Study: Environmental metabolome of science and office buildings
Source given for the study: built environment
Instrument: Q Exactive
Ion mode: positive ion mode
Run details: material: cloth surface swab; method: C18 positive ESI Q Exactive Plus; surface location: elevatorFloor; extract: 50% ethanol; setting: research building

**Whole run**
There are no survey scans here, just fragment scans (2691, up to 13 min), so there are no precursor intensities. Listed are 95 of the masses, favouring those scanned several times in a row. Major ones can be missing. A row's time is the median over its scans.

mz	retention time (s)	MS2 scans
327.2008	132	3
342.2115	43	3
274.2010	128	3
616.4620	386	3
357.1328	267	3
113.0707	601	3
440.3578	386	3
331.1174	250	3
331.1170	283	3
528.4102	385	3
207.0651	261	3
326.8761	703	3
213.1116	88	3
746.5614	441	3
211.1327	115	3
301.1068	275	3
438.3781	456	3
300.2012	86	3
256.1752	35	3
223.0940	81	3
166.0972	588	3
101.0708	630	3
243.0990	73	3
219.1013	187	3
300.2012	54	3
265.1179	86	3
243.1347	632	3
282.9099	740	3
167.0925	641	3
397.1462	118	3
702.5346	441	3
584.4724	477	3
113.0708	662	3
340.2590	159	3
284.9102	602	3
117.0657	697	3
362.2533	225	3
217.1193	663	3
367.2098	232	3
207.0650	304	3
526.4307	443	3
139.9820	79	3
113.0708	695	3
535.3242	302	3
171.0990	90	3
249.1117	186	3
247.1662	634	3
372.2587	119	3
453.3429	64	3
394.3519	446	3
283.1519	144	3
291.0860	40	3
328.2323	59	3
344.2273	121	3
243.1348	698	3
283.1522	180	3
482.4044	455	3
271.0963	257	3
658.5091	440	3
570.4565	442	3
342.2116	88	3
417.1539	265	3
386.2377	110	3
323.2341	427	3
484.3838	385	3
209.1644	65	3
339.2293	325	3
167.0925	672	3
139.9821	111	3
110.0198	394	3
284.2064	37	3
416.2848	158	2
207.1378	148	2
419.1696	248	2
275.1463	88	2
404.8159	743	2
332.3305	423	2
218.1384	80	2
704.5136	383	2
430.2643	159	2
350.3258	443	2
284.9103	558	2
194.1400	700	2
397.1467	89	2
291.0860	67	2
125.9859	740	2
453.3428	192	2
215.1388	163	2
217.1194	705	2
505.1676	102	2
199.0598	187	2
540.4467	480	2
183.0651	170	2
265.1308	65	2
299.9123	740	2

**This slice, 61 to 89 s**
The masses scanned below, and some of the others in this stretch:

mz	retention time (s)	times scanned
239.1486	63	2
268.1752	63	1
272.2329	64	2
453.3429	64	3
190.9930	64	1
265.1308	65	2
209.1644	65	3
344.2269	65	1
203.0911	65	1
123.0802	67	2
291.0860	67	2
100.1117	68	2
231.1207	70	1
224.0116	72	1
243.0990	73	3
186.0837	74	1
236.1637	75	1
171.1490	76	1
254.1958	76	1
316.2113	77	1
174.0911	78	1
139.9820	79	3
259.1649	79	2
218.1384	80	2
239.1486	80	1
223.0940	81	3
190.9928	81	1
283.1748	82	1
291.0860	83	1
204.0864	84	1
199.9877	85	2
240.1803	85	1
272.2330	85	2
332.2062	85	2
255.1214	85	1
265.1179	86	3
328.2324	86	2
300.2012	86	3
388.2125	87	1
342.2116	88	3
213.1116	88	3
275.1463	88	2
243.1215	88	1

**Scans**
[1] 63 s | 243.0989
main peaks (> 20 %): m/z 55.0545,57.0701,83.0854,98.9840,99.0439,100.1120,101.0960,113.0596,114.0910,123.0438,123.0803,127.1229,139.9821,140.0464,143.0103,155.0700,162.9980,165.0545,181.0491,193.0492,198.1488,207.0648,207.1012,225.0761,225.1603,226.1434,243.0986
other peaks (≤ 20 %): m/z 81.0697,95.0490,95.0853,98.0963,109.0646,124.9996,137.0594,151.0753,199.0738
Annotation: Ion C8H20O6P+, likely [M+H]+ of C8H19O6P; structure open. (p = 0.77).
Structure candidates for C8H19O6P [M+H]+, most likely first:
- 2-butoxyethyl 2-hydroxyethyl hydrogen phosphate, CCCCOCCOP(=O)(O)OCCO (0.49)
- 2-(2-butoxyethoxy)ethyl dihydrogen phosphate, CCCCOCCOCCOP(=O)(O)O (0.06)
- something else (0.45)
Peak assignments:
- 55.0545 = C4H7+
- 57.0701 = C4H9+
- 81.0697 = C6H9+
- 83.0854 = C6H11+
- 95.0490 = C6H7O+
- 95.0853 = C7H11+
- 98.9840 = H4O4P+
- 99.0439 = C5H7O2+
- 101.0960 = C6H13O+
- 109.0646 = C7H9O+
- 113.0596 = C6H9O2+
- 123.0438 = C7H7O2+
- 123.0803 = C8H11O+
- 124.9996 = C2H6O4P+
- 137.0594 = C8H9O2+
- 140.0464 = C7H8O3+•
- 143.0103 = C2H8O5P+
- 155.0700 = C8H11O3+
- 243.0986 = precursor

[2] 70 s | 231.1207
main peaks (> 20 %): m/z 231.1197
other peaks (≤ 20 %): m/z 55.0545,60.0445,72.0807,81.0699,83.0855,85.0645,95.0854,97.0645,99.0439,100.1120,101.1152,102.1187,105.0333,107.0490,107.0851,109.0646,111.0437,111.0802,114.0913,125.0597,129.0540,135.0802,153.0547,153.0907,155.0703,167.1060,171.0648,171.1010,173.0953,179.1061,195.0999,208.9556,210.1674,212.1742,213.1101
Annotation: Ion formula probably C9H20NaO5+. This ion alone may not settle the call.

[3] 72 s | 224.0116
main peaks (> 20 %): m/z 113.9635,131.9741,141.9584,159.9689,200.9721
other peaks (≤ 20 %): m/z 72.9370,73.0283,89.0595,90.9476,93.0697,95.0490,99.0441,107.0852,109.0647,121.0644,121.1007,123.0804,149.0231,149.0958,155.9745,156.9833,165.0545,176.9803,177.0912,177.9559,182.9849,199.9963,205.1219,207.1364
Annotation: Likely iron adduct ion: FeC7H10N3O2+. (p = 0.86)

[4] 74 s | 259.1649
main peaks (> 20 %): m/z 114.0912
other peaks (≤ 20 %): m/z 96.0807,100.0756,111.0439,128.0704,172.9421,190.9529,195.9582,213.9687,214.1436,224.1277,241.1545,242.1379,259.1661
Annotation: Ion formula C12H23N2O4+; adduct and structure open. (p = 0.99).
Peak assignments:
- 96.0807 = C6H10N+
- 111.0439 = C6H7O2+
- 114.0912 = C6H12NO+
- 128.0704 = C6H10NO2+
- 214.1436 = C11H20NO3+ loss of CH3NO
- 224.1277 = C12H18NO3+ loss of H2O + NH3
- 241.1545 = C12H21N2O3+ loss of H2O
- 242.1379 = C12H20NO4+ loss of NH3
- 259.1661 = precursor

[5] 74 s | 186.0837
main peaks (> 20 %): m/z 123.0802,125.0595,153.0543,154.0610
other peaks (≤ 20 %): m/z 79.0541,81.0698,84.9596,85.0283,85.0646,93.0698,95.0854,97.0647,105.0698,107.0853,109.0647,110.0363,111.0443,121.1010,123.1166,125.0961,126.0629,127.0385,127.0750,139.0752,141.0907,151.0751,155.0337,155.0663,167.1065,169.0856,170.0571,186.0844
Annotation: Ion formula probably C9H13O4+. What was isolated is the M+1 isotope of that ion. (p = 0.88)

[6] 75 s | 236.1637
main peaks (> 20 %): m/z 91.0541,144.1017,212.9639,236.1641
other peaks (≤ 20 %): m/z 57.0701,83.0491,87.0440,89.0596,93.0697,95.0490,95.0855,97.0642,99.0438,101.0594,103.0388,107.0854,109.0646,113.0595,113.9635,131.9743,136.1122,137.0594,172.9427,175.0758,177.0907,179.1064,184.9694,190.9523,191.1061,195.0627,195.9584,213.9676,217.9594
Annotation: Ion formula C14H22NO2+; adduct and structure open. (p = 0.93).
Peak assignments:
- 57.0701 = C4H9+
- 83.0491 = C5H7O+
- 87.0440 = C4H7O2+
- 91.0541 = C7H7+
- 93.0697 = C7H9+
- 95.0490 = C6H7O+
- 95.0855 = C7H11+
- 99.0438 = C5H7O2+
- 101.0594 = C5H9O2+
- 107.0854 = C8H11+
- 109.0646 = C7H9O+
- 113.0595 = C6H9O2+
- 137.0594 = C8H9O2+ loss of C6H13N
- 144.1017 = C7H14NO2+ loss of C7H8
- 177.0907 = C11H13O2+ loss of C3H9N
- 179.1064 = C11H15O2+ loss of C3H7N
- 191.1061 = C12H15O2+ loss of C2H7N
- 236.1641 = precursor

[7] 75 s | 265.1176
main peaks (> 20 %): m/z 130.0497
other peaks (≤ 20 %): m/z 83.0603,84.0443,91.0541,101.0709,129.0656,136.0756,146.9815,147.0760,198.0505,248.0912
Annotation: Level 2: Phenylacetylglutamine | C13H16N2O4 | [M+H]+ | NC(=O)CCC(NC(=O)Cc1ccccc1)C(=O)O.
Peak assignments:
- 83.0603 = C4H7N2+
- 84.0443 = C4H6NO+
- 91.0541 = C7H7+ benzyl/tropylium
- 101.0709 = C4H9N2O+
- 129.0656 = C5H9N2O2+
- 130.0497 = C5H8NO3+ (*C(CCC(N)=O)C(=O)O)
- 136.0756 = C8H10NO+ (*NC(=O)Cc1ccccc1)
- 147.0760 = C5H11N2O3+ (*NC(CCC(N)=O)C(=O)O)
- 248.0912 = C13H14NO4+ loss of NH3

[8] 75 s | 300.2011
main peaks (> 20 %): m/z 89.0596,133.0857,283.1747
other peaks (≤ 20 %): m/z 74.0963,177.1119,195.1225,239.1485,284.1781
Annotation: Best structure, with high confidence: Hexaethylene glycol, OCCOCCOCCOCCOCCOCCO (C12H26O7, [M+NH4]+). (p = 0.94). Class: Organooxygen compounds.
Structure candidates for C12H26O7 [M+NH4]+, most likely first:
- Hexaethylene glycol, OCCOCCOCCOCCOCCOCCO (0.94)
- something else (0.06)
Peak assignments:
- 89.0596 = C4H9O2+ (*CCOCCO)
- 133.0857 = C6H13O3+ (*CCOCCOCCO)
- 283.1747 = C12H27O7+ loss of NH3

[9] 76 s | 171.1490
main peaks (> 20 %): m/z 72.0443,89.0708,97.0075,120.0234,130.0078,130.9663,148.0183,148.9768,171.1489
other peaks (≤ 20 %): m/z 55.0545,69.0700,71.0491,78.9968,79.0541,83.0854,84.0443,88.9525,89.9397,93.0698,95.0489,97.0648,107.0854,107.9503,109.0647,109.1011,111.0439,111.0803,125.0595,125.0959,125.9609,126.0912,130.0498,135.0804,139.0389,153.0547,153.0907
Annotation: Ion formula C9H19N2O+; adduct and structure open. A better scan would help confirm this. Much of the strong signal is not assigned to this ion.

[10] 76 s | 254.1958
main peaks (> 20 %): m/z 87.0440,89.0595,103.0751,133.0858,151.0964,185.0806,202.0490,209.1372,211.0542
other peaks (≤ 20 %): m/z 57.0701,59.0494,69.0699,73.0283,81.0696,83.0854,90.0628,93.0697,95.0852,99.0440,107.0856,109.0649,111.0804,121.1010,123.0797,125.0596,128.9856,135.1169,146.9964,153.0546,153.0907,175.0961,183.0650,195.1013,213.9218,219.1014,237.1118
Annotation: Ion C11H28NO5+, likely [M+NH4]+ of C11H24O5; structure open. A better scan would help confirm this. (p = 0.72).
Peak assignments:
- 57.0701 = C4H9+
- 59.0494 = C3H7O+
- 69.0699 = C5H9+
- 73.0283 = C3H5O2+
- 81.0696 = C6H9+
- 83.0854 = C6H11+
- 87.0440 = C4H7O2+
- 89.0595 = C4H9O2+
- 93.0697 = C7H9+
- 95.0852 = C7H11+
- 99.0440 = C5H7O2+
- 103.0751 = C5H11O2+
- 107.0856 = C8H11+
- 109.0649 = C7H9O+
- 111.0804 = C7H11O+
- 121.1010 = C9H13+
- 123.0797 = C8H11O+
- 125.0596 = C7H9O2+
- 133.0858 = C6H13O3+
- 135.1169 = C10H15+
- 151.0964 = C6H15O4+
- 209.1372 = C9H21O5+ loss of C2H7N

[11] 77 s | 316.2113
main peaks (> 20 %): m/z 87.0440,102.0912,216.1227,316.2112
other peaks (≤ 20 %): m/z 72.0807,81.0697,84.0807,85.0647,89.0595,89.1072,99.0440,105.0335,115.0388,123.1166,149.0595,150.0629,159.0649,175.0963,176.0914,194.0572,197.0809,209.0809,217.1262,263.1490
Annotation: Ion C16H30NO5+, likely [M+H]+ of C16H29NO5; structure open. (p = 0.98).
Structure candidates for C16H29NO5 [M+H]+, most likely first:
- COC(=O)CCC(=O)OCCN1C(C)(C)CC(O)CC1(C)C (0.49)
- C=C(CC(=O)OC)OOCCN1C(C)(C)CC(O)CC1(C)C (0.06)
- COC(=O)CCC(=O)OCCN1C(C)(C)CCC(O)C1(C)C (0.03)
- something else (0.42)
Peak assignments:
- 72.0807 = C4H10N+
- 81.0697 = C6H9+
- 84.0807 = C5H10N+
- 85.0647 = C5H9O+
- 87.0440 = C4H7O2+
- 102.0912 = C5H12NO+
- 105.0335 = C7H5O+
- 115.0388 = C5H7O3+
- 123.1166 = C9H15+
- 149.0595 = C9H9O2+
- 159.0649 = C7H11O4+
- 175.0963 = C8H15O4+
- 176.0914 = C7H14NO4+
- 216.1227 = C10H18NO4+
- 316.2112 = precursor

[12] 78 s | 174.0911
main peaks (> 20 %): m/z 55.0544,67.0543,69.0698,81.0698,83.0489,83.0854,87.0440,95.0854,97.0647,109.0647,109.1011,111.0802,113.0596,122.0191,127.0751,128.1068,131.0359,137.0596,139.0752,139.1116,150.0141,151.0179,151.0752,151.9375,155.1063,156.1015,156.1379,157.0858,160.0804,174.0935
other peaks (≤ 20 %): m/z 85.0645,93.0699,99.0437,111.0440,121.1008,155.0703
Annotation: Ion formula probably C11H12NO+. Much of the strong signal is not assigned to this ion.

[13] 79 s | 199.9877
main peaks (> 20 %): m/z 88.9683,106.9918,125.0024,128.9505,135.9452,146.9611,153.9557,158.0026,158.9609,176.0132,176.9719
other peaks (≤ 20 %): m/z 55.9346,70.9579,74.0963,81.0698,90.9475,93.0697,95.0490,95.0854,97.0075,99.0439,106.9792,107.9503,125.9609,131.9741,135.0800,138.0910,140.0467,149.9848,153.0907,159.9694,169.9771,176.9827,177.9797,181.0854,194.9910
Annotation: Likely iron adduct ion: FeC5H8N2O3+. (p = 0.95)

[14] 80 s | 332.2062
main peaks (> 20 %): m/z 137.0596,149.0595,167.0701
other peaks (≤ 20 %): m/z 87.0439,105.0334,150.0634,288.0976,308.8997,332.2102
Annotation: Ion C16H30NO6+, likely [M+NH4]+ of C16H26O6; structure open. A better scan would help confirm this. (p = 0.72).
Peak assignments:
- 87.0439 = C4H7O2+
- 105.0334 = C7H5O+
- 137.0596 = C8H9O2+
- 149.0595 = C9H9O2+
- 167.0701 = C9H11O3+
- 332.2102 = precursor

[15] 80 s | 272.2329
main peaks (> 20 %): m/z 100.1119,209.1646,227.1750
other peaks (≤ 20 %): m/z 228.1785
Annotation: Mass differences fit C2H7N to 227.1750. Candidate ion formulas, none certain: C14H30N3O2+ 0.81. If right, neutral C14H29N3O2, [M+H]+. If C14H30N3O2+: fragment formulas: 227.1750 C12H23N2O2+, 209.1646 C12H21N2O+, 100.1119 C6H14N+.

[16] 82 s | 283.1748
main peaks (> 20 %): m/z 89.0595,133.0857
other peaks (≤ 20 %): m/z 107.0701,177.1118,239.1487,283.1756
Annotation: Comes out with scan 8, and the two masses fit one molecule, C12H26O7, as [M+NH4]+ there and [M+H]+ here. [M+H]+, C12H26O7, OCCOCCOCCOCCOCCOCCO, Hexaethylene glycol [level 2].
Peak assignments:
- 89.0595 = C4H9O2+ (*CCOCCO)
- 133.0857 = C6H13O3+ (*CCOCCOCCO)
- 177.1118 = C8H17O4+ (*CCOCCOCCOCCO)
- 239.1487 = C10H23O6+ loss of C2H4O
- 283.1756 = precursor

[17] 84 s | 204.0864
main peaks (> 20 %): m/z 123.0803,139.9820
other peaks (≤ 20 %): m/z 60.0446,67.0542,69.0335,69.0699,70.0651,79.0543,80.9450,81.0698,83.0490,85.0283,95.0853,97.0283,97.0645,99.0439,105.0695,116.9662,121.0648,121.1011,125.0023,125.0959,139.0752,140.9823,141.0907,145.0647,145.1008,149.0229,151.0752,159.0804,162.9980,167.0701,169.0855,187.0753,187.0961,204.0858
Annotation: Ion formula C8H14NO5+; adduct and structure open. A better scan would help confirm this. Much of the strong signal is not assigned to this ion.

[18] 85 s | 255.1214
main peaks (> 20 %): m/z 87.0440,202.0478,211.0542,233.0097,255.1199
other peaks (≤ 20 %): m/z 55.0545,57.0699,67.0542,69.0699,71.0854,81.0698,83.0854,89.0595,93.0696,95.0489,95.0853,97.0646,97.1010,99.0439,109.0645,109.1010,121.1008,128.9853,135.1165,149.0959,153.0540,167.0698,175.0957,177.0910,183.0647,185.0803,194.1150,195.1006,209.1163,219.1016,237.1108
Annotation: Mass differences fit H2O to 237.1108, C2H4O2 to 195.1006, C6H10O4 to 109.0645, C6H10O5 to 93.0696. By mass alone: 153.0540 C8H9O3+, 149.0959 C10H13O+, 135.1165 C10H15+, 121.1008 C9H13+, 109.1010 C8H13+, 109.0645 C7H9O+, 99.0439 C5H7O2+, 97.1010 C7H13+, 97.0646 C6H9O+, 95.0853 C7H11+, 95.0489 C6H7O+, 93.0696 C7H9+, 89.0595 C4H9O2+, 87.0440 C4H7O2+, 83.0854 C6H11+, 81.0698 C6H9+, 71.0854 C5H11+, 69.0699 C5H9+, 67.0542 C5H7+, 57.0699 C4H9+, 55.0545 C4H7+. Commonly read as 89.0595 (polyethylene glycol unit), though other structures fit.

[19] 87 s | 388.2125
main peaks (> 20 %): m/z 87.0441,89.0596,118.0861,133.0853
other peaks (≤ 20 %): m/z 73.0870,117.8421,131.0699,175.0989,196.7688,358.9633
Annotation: Ion formula probably C22H30NO5+. A better scan would help confirm this. (p = 0.66).
Peak assignments:
- 87.0441 = C4H7O2+
- 118.0861 = C5H12NO2+
- 131.0699 = C6H11O3+
- 175.0989 = C11H13NO+•

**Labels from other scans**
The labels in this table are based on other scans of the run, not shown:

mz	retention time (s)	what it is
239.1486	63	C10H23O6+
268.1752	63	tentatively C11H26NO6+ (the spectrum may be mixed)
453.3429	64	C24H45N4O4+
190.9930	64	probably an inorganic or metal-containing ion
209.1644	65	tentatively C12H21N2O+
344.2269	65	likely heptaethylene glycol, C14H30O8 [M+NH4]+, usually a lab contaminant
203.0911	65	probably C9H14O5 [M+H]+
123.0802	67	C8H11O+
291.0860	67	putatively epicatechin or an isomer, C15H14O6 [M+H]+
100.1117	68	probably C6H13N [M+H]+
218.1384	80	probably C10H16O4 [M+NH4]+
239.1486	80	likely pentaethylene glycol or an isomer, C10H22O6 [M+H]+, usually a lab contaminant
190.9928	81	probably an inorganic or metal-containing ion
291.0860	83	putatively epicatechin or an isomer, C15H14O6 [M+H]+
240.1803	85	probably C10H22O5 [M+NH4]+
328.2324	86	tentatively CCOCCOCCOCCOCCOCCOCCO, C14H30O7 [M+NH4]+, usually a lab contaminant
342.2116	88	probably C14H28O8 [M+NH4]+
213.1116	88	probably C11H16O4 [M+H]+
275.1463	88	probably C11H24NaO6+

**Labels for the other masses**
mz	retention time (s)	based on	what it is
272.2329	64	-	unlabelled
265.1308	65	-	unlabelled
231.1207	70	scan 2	tentatively C9H20NaO5+
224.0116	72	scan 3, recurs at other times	probably an iron adduct ion (perhaps background, or a peak's tail)
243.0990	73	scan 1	probably C8H19O6P [M+H]+
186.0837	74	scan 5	perhaps an isotope peak of C9H13O4+
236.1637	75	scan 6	C14H22NO2+
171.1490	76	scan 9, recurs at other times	probably C9H19N2O+ (the spectrum may be mixed) (perhaps background, or a peak's tail)
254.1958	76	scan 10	probably C11H24O5 [M+NH4]+
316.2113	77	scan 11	probably C16H29NO5 [M+H]+
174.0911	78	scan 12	tentatively C11H12NO+ (the spectrum may be mixed)
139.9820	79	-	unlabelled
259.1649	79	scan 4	C12H23N2O4+
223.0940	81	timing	probably [M+Na]+ of the molecule that gives 218.1384 (C10H16O4)
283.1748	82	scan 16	putatively Hexaethylene glycol, C12H26O7 [M+H]+, usually a lab contaminant
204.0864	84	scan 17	probably C8H14NO5+ (the spectrum may be mixed)
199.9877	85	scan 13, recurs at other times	probably an iron adduct ion (perhaps background, or a peak's tail)
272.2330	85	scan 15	unlabelled
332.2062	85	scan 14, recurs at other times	probably C16H26O6 [M+NH4]+ (perhaps background, or a peak's tail)
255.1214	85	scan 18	unlabelled
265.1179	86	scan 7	putatively Phenylacetylglutamine, C13H16N2O4 [M+H]+
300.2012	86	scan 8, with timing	probably [M+NH4]+ of the molecule that gives 283.1748 (putatively Hexaethylene glycol), usually a lab contaminant
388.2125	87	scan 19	tentatively C22H30NO5+
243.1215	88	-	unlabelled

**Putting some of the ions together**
- At 80 s, 2 masses probably come from one molecule, C10H16O4: 218.1384 [M+NH4]+ and 223.0940 [M+Na]+.
- At 82 s, 2 masses probably come from one molecule, putatively Hexaethylene glycol (C12H26O7), usually a lab contaminant: 283.1748 [M+H]+ and 300.2012 [M+NH4]+.